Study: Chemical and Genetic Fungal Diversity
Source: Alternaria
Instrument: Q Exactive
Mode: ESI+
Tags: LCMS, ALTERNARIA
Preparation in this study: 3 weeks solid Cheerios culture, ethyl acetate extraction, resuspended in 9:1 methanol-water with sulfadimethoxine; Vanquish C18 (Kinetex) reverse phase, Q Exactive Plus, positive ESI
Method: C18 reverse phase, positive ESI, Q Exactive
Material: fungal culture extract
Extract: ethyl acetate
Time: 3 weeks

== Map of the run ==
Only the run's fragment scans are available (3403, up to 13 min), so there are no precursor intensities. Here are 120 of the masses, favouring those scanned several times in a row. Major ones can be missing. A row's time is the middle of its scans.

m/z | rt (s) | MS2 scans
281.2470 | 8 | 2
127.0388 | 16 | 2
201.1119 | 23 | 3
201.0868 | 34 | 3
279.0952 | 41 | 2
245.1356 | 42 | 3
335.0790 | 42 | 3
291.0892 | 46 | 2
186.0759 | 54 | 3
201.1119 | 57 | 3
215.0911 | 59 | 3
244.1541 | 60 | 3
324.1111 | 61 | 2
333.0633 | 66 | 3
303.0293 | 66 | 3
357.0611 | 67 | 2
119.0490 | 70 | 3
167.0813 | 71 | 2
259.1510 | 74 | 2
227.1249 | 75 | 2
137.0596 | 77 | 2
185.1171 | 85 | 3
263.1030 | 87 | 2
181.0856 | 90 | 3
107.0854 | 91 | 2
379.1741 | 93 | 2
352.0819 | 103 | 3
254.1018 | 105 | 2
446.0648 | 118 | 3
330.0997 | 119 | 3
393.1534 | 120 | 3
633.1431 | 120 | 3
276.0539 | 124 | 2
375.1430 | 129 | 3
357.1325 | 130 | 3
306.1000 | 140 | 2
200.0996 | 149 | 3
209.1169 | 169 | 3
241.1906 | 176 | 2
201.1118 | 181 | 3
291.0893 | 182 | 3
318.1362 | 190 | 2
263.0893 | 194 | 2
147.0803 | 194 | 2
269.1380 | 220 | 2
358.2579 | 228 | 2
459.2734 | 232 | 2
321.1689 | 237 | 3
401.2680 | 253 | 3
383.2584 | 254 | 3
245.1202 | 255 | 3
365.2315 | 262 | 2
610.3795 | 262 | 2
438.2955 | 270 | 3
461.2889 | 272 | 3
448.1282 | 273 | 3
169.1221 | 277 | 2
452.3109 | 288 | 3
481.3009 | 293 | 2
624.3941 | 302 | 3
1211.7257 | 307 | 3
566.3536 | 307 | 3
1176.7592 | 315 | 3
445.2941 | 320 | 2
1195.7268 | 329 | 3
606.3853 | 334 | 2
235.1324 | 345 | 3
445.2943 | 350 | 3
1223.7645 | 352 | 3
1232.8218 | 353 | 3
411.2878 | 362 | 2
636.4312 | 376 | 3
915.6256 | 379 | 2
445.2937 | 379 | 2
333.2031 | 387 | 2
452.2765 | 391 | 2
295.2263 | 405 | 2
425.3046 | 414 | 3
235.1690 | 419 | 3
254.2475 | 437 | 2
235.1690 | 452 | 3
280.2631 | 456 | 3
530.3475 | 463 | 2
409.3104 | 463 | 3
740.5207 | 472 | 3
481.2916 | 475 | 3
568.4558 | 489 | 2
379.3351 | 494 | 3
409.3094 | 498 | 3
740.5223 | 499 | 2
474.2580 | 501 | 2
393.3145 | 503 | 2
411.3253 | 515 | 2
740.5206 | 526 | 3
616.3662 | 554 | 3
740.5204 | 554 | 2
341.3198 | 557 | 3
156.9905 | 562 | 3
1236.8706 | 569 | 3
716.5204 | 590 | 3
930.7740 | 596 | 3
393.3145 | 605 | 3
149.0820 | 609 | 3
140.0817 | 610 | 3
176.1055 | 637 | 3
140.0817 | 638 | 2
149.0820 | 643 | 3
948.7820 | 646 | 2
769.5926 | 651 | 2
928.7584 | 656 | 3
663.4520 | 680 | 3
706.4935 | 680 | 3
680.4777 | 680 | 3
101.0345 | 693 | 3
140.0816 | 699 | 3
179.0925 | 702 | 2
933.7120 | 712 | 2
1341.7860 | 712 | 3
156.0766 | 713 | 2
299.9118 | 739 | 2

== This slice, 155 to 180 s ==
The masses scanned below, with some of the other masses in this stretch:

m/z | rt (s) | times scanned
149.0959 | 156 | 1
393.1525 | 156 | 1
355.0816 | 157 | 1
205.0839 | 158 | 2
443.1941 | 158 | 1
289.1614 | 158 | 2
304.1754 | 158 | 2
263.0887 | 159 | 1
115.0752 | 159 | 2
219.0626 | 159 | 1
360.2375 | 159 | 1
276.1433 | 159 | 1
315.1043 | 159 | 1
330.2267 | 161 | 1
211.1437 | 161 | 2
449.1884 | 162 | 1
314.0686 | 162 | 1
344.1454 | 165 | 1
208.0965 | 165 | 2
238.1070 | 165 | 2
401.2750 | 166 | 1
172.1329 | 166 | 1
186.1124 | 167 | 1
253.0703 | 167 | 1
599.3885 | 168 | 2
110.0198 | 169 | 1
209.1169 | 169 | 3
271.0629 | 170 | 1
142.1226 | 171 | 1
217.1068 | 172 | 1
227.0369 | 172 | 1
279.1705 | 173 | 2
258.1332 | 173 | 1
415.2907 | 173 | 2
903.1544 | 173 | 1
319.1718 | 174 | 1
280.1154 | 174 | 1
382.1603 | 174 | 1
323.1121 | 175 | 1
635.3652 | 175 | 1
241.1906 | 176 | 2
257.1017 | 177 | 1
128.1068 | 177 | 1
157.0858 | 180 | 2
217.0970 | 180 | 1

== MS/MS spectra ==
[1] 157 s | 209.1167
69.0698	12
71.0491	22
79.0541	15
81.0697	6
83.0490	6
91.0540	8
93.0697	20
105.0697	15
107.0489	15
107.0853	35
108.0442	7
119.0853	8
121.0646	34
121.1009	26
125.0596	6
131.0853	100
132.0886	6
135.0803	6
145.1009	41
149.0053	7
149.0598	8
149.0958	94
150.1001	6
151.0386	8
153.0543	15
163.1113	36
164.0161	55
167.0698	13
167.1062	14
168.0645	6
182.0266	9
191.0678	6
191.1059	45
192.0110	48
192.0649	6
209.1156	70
Tentatively 12-hydroxyjasmonic acid, O=C(O)CC1CCC(=O)C1CC=CCCO or a related isomer (C12H18O4, [M+H-H2O]+).
Structure candidates for C12H18O4 [M+H-H2O]+, most likely first: 22% 12-hydroxyjasmonic acid, O=C(O)CC1CCC(=O)C1CC=CCCO | 6% 4'-hydroxyjasmonic acid, CC(O)C=CCC1C(=O)CCC1CC(=O)O | 72% none of these
Fragment ions: 69.0698 C5H9+ | 71.0491 C4H7O+ | 79.0541 C6H7+ | 81.0697 C6H9+ | 83.0490 C5H7O+ | 91.0540 C7H7+ | 93.0697 C7H9+ | 105.0697 C8H9+ | 107.0489 C7H7O+ | 107.0853 C8H11+ | 119.0853 C9H11+ loss of C3H6O3 | 121.0646 C8H9O+ loss of C4H8O2 | 121.1009 C9H13+ loss of C3H4O3 | 125.0596 C7H9O2+ loss of C5H8O | 131.0853 C10H11+ loss of C2H6O3 | 135.0803 C9H11O+ loss of C3H6O2 | 145.1009 C11H13+ loss of CH2O2 + H2O | 149.0598 C9H9O2+ loss of C3H8O | 149.0958 C10H13O+ loss of C2H4O2 | 151.0386 C8H7O3+ loss of C4H10 | 153.0543 C8H9O3+ loss of C4H8 | 163.1113 C11H15O+ loss of CH2O2 | 167.0698 C9H11O3+ loss of C3H6 | 167.1062 C10H15O2+ loss of C2H2O | 191.1059 C12H15O2+ loss of H2O | 209.1156 precursor

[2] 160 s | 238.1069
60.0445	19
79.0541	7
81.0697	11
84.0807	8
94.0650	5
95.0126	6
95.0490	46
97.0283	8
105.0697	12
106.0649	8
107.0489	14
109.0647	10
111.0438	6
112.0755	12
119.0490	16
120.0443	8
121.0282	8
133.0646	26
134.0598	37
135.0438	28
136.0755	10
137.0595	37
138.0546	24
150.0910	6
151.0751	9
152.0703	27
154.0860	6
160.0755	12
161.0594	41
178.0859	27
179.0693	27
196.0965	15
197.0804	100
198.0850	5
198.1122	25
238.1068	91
The ion is C12H16NO4+.
Fragment ions: 60.0445 C2H6NO+ | 79.0541 C6H7+ | 81.0697 C6H9+ | 84.0807 C5H10N+ | 94.0650 C6H8N+ | 95.0126 C5H3O2+ | 95.0490 C6H7O+ | 97.0283 C5H5O2+ | 105.0697 C8H9+ | 106.0649 C7H8N+ | 107.0489 C7H7O+ | 109.0647 C7H9O+ | 111.0438 C6H7O2+ | 112.0755 C6H10NO+ | 119.0490 C8H7O+ | 120.0443 C7H6NO+ | 121.0282 C7H5O2+ | 133.0646 C9H9O+ | 134.0598 C8H8NO+ | 135.0438 C8H7O2+ | 136.0755 C8H10NO+ | 137.0595 C8H9O2+ | 138.0546 C7H8NO2+ | 150.0910 C9H12NO+ loss of C3H4O3 | 151.0751 C9H11O2+ loss of C3H5NO2 | 152.0703 C8H10NO2+ loss of C4H6O2 | 154.0860 C8H12NO2+ loss of C4H4O2 | 160.0755 C10H10NO+ loss of C2H6O3 | 161.0594 C10H9O2+ loss of C2H7NO2 | 178.0859 C10H12NO2+ loss of C2H4O2 | 179.0693 C10H11O3+ loss of C2H5NO | 196.0965 C10H14NO3+ loss of C2H2O | 197.0804 C10H13O4+ loss of C2H3N | 238.1068 precursor

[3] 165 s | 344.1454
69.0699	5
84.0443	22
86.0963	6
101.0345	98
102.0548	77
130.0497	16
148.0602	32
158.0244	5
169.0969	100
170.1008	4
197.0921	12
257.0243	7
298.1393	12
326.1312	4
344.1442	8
Ion C14H22N3O7+, likely [M+H]+ of C14H21N3O7; structure open. Class: Carboxylic acids and derivatives.
Fragment ions: 69.0699 C5H9+ | 84.0443 C4H6NO+ | 86.0963 C5H12N+ | 101.0345 C3H5N2O2+ | 102.0548 C4H8NO2+ | 130.0497 C5H8NO3+ | 148.0602 C5H10NO4+ | 169.0969 C8H13N2O2+ | 197.0921 C9H13N2O3+ | 298.1393 C13H20N3O5+ loss of CH2O2 | 344.1442 precursor

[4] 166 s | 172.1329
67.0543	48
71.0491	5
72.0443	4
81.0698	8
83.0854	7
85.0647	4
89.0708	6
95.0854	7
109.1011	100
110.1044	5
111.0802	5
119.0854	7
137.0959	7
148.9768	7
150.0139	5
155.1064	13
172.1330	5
The ion is C9H18NO2+.
Fragment ions: 67.0543 C5H7+ | 71.0491 C4H7O+ | 81.0698 C6H9+ loss of C3H9NO2 | 83.0854 C6H11+ loss of C3H7NO2 | 85.0647 C5H9O+ loss of C4H9NO | 95.0854 C7H11+ loss of C2H7NO2 | 109.1011 C8H13+ loss of CH5NO2 | 111.0802 C7H11O+ loss of C2H7NO | 119.0854 C9H11+ loss of 2 H2O + NH3 | 137.0959 C9H13O+ loss of H2O + NH3 | 155.1064 C9H15O2+ loss of NH3 | 172.1330 precursor

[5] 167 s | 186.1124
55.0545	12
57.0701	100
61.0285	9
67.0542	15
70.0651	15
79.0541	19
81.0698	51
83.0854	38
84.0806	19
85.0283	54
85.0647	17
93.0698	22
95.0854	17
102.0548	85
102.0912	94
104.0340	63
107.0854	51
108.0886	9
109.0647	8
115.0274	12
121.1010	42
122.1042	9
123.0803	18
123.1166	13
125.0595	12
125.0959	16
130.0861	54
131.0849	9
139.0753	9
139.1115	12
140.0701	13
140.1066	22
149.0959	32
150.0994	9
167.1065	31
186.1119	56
The ion is C9H16NO3+.
Fragment ions: 55.0545 C4H7+ | 57.0701 C4H9+ | 61.0285 C2H5O2+ | 67.0542 C5H7+ | 70.0651 C4H8N+ | 79.0541 C6H7+ | 81.0698 C6H9+ | 83.0854 C6H11+ | 84.0806 C5H10N+ | 85.0283 C4H5O2+ | 85.0647 C5H9O+ | 93.0698 C7H9+ loss of C2H7NO3 | 95.0854 C7H11+ loss of C2H5NO3 | 102.0548 C4H8NO2+ loss of C5H8O | 102.0912 C5H12NO+ loss of C4H4O2 | 104.0340 C3H6NO3+ loss of C6H10 | 107.0854 C8H11+ loss of CH5NO3 | 109.0647 C7H9O+ loss of C2H7NO2 | 123.0803 C8H11O+ loss of CH5NO2 | 125.0595 C7H9O2+ loss of C2H7NO | 125.0959 C8H13O+ loss of CH3NO2 | 130.0861 C6H12NO2+ loss of C3H4O | 139.0753 C8H11O2+ loss of CH5NO | 140.0701 C7H10NO2+ loss of C2H6O | 140.1066 C8H14NO+ loss of CH2O2 | 186.1119 precursor

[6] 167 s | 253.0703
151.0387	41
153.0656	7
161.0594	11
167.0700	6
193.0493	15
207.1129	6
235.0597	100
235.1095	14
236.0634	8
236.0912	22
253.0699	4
Ion C12H13O6+, likely [M+H]+ of C12H12O6; structure open.
Structure candidates for C12H12O6 [M+H]+, most likely first: 10% Cc1cc(O)cc2c1C(=O)CC(O)(CC(=O)O)O2 (in silico) | 6% 5-(2,4-dihydroxy-6-methylphenyl)-3,5-dioxopentanoic acid, Cc1cc(O)cc(O)c1C(=O)CC(=O)CC(=O)O | 6% CC1(O)CC(=O)c2c(CC(=O)O)cc(O)cc2O1 (in silico) | 78% none of these
Fragment ions: 151.0387 C8H7O3+ | 161.0594 C10H9O2+ loss of C2H4O4 | 167.0700 C9H11O3+ loss of C3H2O3 | 193.0493 C10H9O4+ loss of C2H4O2 | 235.0597 C12H11O5+ loss of H2O | 253.0699 precursor

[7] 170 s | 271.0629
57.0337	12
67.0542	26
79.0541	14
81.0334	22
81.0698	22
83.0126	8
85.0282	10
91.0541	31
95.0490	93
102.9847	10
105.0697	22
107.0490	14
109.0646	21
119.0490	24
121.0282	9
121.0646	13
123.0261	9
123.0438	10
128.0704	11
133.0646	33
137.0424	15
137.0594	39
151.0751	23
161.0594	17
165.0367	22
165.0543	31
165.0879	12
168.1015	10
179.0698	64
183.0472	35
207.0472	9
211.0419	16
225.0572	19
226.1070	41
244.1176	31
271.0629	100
The ion is C12H15O5S+.
Fragment ions: 57.0337 C3H5O+ | 67.0542 C5H7+ | 79.0541 C6H7+ | 81.0334 C5H5O+ | 81.0698 C6H9+ | 83.0126 C4H3O2+ | 85.0282 C4H5O2+ | 91.0541 C7H7+ | 95.0490 C6H7O+ | 102.9847 C3H3O2S+ | 105.0697 C8H9+ | 107.0490 C7H7O+ | 109.0646 C7H9O+ | 119.0490 C8H7O+ | 121.0282 C7H5O2+ | 121.0646 C8H9O+ | 123.0261 C7H7S+ | 123.0438 C7H7O2+ | 133.0646 C9H9O+ | 137.0424 C8H9S+ | 137.0594 C8H9O2+ | 151.0751 C9H11O2+ | 161.0594 C10H9O2+ | 165.0367 C9H9OS+ | 165.0543 C9H9O3+ | 179.0698 C10H11O3+ loss of C2H4O2S | 183.0472 C9H11O2S+ loss of C3H4O3 | 207.0472 C11H11O2S+ loss of CH2O2 + H2O | 211.0419 C10H11O3S+ loss of C2H4O2 | 225.0572 C11H13O3S+ loss of CH2O2 | 271.0629 precursor

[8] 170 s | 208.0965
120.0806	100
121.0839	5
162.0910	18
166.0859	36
[M+H]+, C11H13NO3, O=C(O)C(Cc1ccccc1)NC(C)=O, N-acetylphenylalanine [level 2]. Compound class: Organic acids and derivatives / Carboxylic acids and derivatives.
Fragment ions: 120.0806 C8H10N+ phenylalanine immonium | 162.0910 C10H12NO+ loss of CH2O2 | 166.0859 C9H12NO2+ loss of C2H2O

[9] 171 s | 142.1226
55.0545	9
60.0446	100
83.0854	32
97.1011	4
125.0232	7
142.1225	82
Ion C8H16NO+, likely [M+H]+ of C8H15NO; structure open.
Structure candidates for C8H15NO [M+H]+, most likely first: 47% N-Cyclohexylacetamide, CC(=O)NC1CCCCC1 | 53% none of these
Fragment ions: 55.0545 C4H7+ loss of C4H9NO | 60.0446 C2H6NO+ loss of C6H10 | 83.0854 C6H11+ loss of C2H5NO | 97.1011 C7H13+ loss of CH3NO | 142.1225 precursor

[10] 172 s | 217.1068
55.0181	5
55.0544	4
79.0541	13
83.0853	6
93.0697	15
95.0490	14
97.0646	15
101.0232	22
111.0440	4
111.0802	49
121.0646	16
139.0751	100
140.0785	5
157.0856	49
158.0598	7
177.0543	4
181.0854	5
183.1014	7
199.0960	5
The ion is C10H17O5+.
Fragment ions: 55.0181 C3H3O+ | 55.0544 C4H7+ | 79.0541 C6H7+ | 83.0853 C6H11+ | 93.0697 C7H9+ | 95.0490 C6H7O+ | 97.0646 C6H9O+ | 101.0232 C4H5O3+ | 111.0440 C6H7O2+ | 111.0802 C7H11O+ | 121.0646 C8H9O+ | 139.0751 C8H11O2+ loss of C2H6O3 | 157.0856 C8H13O3+ loss of C2H4O2 | 181.0854 C10H13O3+ loss of 2 H2O | 199.0960 C10H15O4+ loss of H2O

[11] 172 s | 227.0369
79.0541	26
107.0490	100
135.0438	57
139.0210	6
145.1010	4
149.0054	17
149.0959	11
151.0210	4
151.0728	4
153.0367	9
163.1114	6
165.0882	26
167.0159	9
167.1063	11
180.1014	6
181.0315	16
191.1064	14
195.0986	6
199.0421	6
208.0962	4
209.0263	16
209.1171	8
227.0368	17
Tentative composition C10H11O4S+.
Structure candidates for C10H10O4S [M+H]+, most likely first: 11% 2-(1-hydroxy-2-oxo-2-phenylethyl)sulfanylacetic acid, O=C(O)CSC(O)C(=O)c1ccccc1 | 89% none of these
Fragment ions: 79.0541 C6H7+ | 107.0490 C7H7O+ | 135.0438 C8H7O2+ loss of C2H4O2S | 139.0210 C7H7OS+ loss of C3H4O3 | 149.0054 C8H5OS+ loss of C2H6O3 | 151.0210 C8H7OS+ loss of C2H4O3 | 153.0367 C8H9OS+ loss of C2H2O3 | 167.0159 C8H7O2S+ loss of C2H4O2 | 181.0315 C9H9O2S+ loss of CH2O2 | 199.0421 C9H11O3S+ loss of CO | 209.0263 C10H9O3S+ loss of H2O | 227.0368 precursor

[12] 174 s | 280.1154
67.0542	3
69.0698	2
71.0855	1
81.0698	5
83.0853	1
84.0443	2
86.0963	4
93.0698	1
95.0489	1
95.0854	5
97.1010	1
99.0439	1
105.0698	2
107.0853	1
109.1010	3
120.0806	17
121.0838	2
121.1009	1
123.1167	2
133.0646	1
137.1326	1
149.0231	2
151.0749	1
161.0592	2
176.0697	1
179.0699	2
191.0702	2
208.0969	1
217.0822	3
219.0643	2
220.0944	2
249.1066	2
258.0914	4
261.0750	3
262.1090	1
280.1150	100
Tentative composition C12H19NNaO5+. This ion alone may not settle the call.
Fragment ions: 67.0542 C5H7+ | 69.0698 C5H9+ | 71.0855 C5H11+ | 81.0698 C6H9+ | 83.0853 C6H11+ | 84.0443 C4H6NO+ | 86.0963 C5H12N+ | 93.0698 C7H9+ | 95.0489 C6H7O+ | 95.0854 C7H11+ | 97.1010 C7H13+ | 99.0439 C5H7O2+ | 105.0698 C8H9+ | 107.0853 C8H11+ | 109.1010 C8H13+ | 120.0806 C8H10N+ | 121.1009 C9H13+ | 123.1167 C9H15+ | 133.0646 C9H9O+ | 137.1326 C10H17+ | 149.0231 C8H5O3+ | 151.0749 C9H11O2+ | 161.0592 C10H9O2+ | 176.0697 C10H10NO2+ | 179.0699 C10H11O3+ | 191.0702 C11H11O3+ | 208.0969 C11H14NO3+ | 220.0944 C10H15NNaO3+ loss of C2H4O2 | 280.1150 precursor

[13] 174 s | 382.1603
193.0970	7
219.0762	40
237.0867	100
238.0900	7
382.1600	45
Tentative composition C17H24N3O7+.
Fragment ions: 193.0970 C10H13N2O2+ | 219.0762 C11H11N2O3+ | 237.0867 C11H13N2O4+ | 382.1600 precursor

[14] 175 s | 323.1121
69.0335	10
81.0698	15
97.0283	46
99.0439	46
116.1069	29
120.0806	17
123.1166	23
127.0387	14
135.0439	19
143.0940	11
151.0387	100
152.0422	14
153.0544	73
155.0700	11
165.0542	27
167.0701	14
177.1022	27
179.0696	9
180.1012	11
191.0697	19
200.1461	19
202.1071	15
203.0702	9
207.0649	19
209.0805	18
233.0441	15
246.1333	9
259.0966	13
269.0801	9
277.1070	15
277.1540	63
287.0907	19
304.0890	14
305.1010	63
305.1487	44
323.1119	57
C16H19O7+ fits the precursor's mass; [M+H]+ of C16H18O7. Structure not assigned.
Fragment ions: 69.0335 C4H5O+ | 81.0698 C6H9+ | 97.0283 C5H5O2+ | 99.0439 C5H7O2+ | 123.1166 C9H15+ | 127.0387 C6H7O3+ | 135.0439 C8H7O2+ | 151.0387 C8H7O3+ | 153.0544 C8H9O3+ | 155.0700 C8H11O3+ | 165.0542 C9H9O3+ | 167.0701 C9H11O3+ | 179.0696 C10H11O3+ | 191.0697 C11H11O3+ | 203.0702 C12H11O3+ | 207.0649 C11H11O4+ | 209.0805 C11H13O4+ | 233.0441 C12H9O5+ loss of C4H10O2 | 259.0966 C15H15O4+ loss of CH2O2 + H2O | 269.0801 C16H13O4+ loss of 3 H2O | 277.1070 C15H17O5+ loss of CH2O2 | 287.0907 C16H15O5+ loss of 2 H2O | 305.1010 C16H17O6+ loss of H2O | 323.1119 precursor

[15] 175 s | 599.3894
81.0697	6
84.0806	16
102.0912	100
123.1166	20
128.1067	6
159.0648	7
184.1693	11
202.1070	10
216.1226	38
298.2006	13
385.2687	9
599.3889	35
Tentative formulas, best first: C31H55N2O9+, score 0.65. Under C31H55N2O9+: assigned ions: 385.2687 C20H37N2O5+, 298.2006 C16H28NO4+, 216.1226 C10H18NO4+, 202.1070 C9H16NO4+, 184.1693 C11H22NO+, 159.0648 C7H11O4+, 128.1067 C7H14NO+, 123.1166 C9H15+, 102.0912 C5H12NO+, 84.0806 C5H10N+, 81.0697 C6H9+.

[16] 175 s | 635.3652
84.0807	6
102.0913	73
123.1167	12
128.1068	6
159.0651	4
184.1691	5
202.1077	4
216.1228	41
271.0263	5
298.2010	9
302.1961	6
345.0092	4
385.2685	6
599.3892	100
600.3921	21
Losses from the precursor: HCl to 599.3892. By mass alone: 128.1068 C7H14NO+, 123.1167 C9H15+, 102.0913 C5H12NO+, 84.0807 C5H10N+.

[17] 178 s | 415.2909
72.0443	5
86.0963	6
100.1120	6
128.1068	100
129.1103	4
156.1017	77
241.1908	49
By mass alone: 156.1017 C8H14NO2+, 128.1068 C7H14NO+, 100.1120 C6H14N+, 86.0963 C5H12N+. Tentative formulas, best first: C20H39N4O5+, score 0.23.

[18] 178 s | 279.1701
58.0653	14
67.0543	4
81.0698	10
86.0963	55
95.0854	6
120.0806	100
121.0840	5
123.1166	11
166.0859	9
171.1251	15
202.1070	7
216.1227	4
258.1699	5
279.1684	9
Ion C15H23N2O3+, likely [M+H]+ of C15H22N2O3; structure open. Class: Carboxylic acids and derivatives.
Fragment ions: 58.0653 C3H8N+ | 67.0543 C5H7+ | 81.0698 C6H9+ | 86.0963 C5H12N+ | 95.0854 C7H11+ | 120.0806 C8H10N+ | 123.1166 C9H15+ | 166.0859 C9H12NO2+ | 279.1684 precursor

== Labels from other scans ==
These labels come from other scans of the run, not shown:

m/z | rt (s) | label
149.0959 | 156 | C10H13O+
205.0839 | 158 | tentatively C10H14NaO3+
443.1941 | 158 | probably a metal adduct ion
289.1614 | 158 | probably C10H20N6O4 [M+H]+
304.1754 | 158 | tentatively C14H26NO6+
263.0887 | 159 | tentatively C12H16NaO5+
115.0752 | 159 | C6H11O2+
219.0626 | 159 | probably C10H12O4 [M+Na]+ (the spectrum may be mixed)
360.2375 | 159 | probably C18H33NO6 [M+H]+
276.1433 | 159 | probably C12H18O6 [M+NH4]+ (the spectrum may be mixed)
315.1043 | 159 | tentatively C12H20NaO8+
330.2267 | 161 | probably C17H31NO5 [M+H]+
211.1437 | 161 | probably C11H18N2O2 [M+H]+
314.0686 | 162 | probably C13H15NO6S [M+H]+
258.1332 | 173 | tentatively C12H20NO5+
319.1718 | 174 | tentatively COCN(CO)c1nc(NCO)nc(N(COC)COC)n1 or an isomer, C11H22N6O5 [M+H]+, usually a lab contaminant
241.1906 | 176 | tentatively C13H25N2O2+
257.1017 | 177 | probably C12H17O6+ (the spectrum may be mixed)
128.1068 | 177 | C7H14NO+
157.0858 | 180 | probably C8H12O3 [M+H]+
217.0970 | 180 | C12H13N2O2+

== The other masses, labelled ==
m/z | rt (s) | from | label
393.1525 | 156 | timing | probably [2M+H]+ of the molecule that gives 219.0626 (C10H12O4)
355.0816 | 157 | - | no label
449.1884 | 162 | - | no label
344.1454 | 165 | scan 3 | probably C14H21N3O7 [M+H]+
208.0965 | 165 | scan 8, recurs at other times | putatively N-acetylphenylalanine, C11H13NO3 [M+H]+ (perhaps background, or a peak's tail)
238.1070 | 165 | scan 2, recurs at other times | C12H16NO4+ (perhaps background, or a peak's tail)
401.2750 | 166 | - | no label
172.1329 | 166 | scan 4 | C9H18NO2+
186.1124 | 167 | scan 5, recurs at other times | C9H16NO3+ (perhaps background, or a peak's tail)
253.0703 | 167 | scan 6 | probably C12H12O6 [M+H]+
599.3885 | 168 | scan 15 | no label
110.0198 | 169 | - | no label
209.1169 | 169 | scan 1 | tentatively 12-hydroxyjasmonic acid or an isomer, C12H18O4 [M+H-H2O]+
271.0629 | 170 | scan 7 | C12H15O5S+
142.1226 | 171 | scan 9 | probably C8H15NO [M+H]+
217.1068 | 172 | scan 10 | C10H17O5+
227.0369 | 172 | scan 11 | tentatively C10H11O4S+
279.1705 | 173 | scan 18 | probably C15H22N2O3 [M+H]+
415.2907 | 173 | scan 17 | no label
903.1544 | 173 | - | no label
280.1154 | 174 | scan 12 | tentatively C12H19NNaO5+
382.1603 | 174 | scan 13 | tentatively C17H24N3O7+
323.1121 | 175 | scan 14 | probably C16H18O7 [M+H]+
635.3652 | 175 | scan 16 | no label

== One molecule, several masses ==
- At 159 s, 2 masses probably come from one molecule, C10H12O4: 219.0626 [M+Na]+ and 393.1525 [2M+H]+.